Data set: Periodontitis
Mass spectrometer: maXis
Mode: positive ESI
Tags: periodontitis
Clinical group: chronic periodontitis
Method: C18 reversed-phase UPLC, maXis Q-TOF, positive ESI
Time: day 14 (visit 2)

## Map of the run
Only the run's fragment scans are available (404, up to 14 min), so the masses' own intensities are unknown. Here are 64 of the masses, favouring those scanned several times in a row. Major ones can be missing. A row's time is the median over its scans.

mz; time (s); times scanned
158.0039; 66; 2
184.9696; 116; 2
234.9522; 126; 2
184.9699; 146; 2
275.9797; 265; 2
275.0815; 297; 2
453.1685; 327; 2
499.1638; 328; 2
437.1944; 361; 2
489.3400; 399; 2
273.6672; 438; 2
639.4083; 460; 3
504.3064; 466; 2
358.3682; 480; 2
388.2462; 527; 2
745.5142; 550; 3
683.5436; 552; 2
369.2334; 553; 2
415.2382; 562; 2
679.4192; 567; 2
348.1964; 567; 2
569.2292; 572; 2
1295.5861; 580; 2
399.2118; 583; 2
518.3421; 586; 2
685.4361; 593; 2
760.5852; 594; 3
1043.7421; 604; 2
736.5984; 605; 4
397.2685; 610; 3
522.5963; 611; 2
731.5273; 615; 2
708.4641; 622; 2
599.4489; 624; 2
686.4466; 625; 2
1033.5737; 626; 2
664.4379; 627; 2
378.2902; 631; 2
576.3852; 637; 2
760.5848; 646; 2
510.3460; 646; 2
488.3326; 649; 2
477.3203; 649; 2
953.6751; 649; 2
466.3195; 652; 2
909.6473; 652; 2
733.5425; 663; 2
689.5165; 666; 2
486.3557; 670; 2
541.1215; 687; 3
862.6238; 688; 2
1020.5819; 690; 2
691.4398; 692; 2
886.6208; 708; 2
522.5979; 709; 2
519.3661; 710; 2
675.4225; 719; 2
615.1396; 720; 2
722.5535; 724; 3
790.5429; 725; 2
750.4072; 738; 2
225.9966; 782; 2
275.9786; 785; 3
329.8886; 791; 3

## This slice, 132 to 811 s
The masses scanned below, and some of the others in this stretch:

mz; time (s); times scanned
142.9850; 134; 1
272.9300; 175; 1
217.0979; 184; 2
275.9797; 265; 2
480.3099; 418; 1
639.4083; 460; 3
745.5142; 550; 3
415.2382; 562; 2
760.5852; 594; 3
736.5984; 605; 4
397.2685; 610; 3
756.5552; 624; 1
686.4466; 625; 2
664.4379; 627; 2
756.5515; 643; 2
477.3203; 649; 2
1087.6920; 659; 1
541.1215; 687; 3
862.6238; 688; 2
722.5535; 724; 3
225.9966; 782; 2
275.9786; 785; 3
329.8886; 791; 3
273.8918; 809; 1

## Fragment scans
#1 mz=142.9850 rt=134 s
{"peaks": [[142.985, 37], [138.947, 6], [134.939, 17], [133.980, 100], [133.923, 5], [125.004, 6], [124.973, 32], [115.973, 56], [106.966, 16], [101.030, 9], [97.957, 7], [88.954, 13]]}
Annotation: Likely inorganic or metal-containing ion. (p = 0.80)

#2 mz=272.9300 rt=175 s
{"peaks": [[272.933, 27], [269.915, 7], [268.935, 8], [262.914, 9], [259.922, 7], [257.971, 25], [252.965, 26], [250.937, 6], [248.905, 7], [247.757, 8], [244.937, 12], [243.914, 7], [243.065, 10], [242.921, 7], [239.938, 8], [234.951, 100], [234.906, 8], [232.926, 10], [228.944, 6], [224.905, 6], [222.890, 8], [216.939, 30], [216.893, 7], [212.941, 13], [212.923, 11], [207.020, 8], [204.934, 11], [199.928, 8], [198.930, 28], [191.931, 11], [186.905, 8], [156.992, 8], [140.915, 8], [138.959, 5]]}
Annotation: Neutral losses: CO to 244.937, C2H2O3 to 198.930.

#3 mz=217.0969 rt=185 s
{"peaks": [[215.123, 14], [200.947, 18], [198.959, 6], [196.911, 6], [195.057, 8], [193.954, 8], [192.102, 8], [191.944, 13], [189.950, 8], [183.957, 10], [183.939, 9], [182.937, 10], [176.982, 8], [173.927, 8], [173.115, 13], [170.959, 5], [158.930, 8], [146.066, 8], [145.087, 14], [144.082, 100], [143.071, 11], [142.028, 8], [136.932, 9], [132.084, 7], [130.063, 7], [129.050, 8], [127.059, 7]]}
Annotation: Ion C12H13N2O2+, likely [M+H]+ of C12H12N2O2; structure open. (p = 0.71).
Peak assignments:
- 144.082 = C10H10N+ (C2H3NO2 lost)

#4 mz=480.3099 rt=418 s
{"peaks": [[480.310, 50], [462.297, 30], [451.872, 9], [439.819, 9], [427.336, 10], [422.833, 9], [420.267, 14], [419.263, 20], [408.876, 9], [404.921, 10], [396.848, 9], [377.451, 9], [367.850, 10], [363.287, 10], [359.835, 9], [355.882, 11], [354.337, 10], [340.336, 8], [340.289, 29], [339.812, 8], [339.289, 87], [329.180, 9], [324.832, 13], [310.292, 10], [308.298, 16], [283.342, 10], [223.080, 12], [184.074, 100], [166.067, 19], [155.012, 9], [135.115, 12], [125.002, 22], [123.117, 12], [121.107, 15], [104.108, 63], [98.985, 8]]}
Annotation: Best ion formula, uncertain: C23H47NO7P+. (p = 0.80). Class: Glycerophospholipids.
Peak assignments:
- 98.985 = H4O4P+
- 104.108 = C5H14NO+
- 123.117 = C9H15+
- 125.002 = C2H6O4P+
- 166.067 = C12H8N+
- 308.298 = C20H38NO+ (C3H9O6P lost)
- 339.289 = C21H39O3+ (C2H8NO4P lost)
- 354.337 = C22H44NO2+ (CH3O5P lost)
- 462.297 = C23H45NO6P+ (H2O lost)
- 480.310 = C23H47NO7P+ precursor

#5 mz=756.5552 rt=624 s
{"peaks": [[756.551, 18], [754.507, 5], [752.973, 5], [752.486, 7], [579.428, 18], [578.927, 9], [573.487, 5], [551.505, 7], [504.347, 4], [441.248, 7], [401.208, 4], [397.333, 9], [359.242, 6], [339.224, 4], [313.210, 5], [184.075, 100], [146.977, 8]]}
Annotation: Probably PC 34:3, C42H78NO8P, as [M+H]+. (p = 0.79).
Peak assignments:
- 397.333 = C24H45O4+
- 504.347 = C26H51NO6P+
- 551.505 = C35H67O4+
- 756.551 = C42H79NO8P+ precursor

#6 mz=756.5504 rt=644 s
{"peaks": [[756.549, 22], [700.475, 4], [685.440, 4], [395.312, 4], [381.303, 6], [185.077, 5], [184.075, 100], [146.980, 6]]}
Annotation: Ion C42H79NO8P+, likely [M+H]+ of C42H78NO8P; structure open. (p = 0.89). Class: Glycerophospholipids. This scan alone may not settle the call.
Peak assignments:
- 381.303 = C23H41O4+
- 756.549 = C42H79NO8P+ precursor

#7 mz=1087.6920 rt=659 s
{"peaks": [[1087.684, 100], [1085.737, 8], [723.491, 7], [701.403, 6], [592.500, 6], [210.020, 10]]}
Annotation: Best ion formula, uncertain: C54H100N2NaO18+. Another ion of the same compound would help confirm this. (p = 0.72)

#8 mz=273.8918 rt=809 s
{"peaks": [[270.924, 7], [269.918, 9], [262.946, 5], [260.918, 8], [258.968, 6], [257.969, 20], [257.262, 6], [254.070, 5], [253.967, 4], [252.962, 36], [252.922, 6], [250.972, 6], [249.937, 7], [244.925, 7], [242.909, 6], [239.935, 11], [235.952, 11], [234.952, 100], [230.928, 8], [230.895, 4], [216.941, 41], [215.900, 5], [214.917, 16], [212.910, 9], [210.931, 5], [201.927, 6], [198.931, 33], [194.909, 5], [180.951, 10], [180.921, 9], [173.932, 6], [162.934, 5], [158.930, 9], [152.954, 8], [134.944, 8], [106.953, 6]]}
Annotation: Likely inorganic or metal-containing ion. This scan alone may not settle the call. (p = 0.76)

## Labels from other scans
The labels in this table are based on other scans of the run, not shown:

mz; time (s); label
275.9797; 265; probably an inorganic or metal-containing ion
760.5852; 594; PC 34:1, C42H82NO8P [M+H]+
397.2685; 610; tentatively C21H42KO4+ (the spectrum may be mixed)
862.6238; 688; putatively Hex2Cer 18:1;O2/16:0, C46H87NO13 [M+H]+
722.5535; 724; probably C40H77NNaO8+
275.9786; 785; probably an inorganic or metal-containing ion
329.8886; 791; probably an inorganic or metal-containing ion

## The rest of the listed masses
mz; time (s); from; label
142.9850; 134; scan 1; probably an inorganic or metal-containing ion
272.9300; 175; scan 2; unknown
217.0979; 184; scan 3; probably C12H12N2O2 [M+H]+
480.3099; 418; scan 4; tentatively C23H47NO7P+
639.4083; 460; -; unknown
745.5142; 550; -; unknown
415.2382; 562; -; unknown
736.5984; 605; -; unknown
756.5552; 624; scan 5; likely PC 34:3, C42H78NO8P [M+H]+
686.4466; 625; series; probably a PEG-type polymer or detergent, in a series with steps of C2H4O
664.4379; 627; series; probably a PEG-type polymer or detergent, in a series with steps of C2H4O
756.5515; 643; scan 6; probably C42H78NO8P [M+H]+
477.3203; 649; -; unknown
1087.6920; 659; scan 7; tentatively C54H100N2NaO18+
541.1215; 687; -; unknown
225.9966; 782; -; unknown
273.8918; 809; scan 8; probably an inorganic or metal-containing ion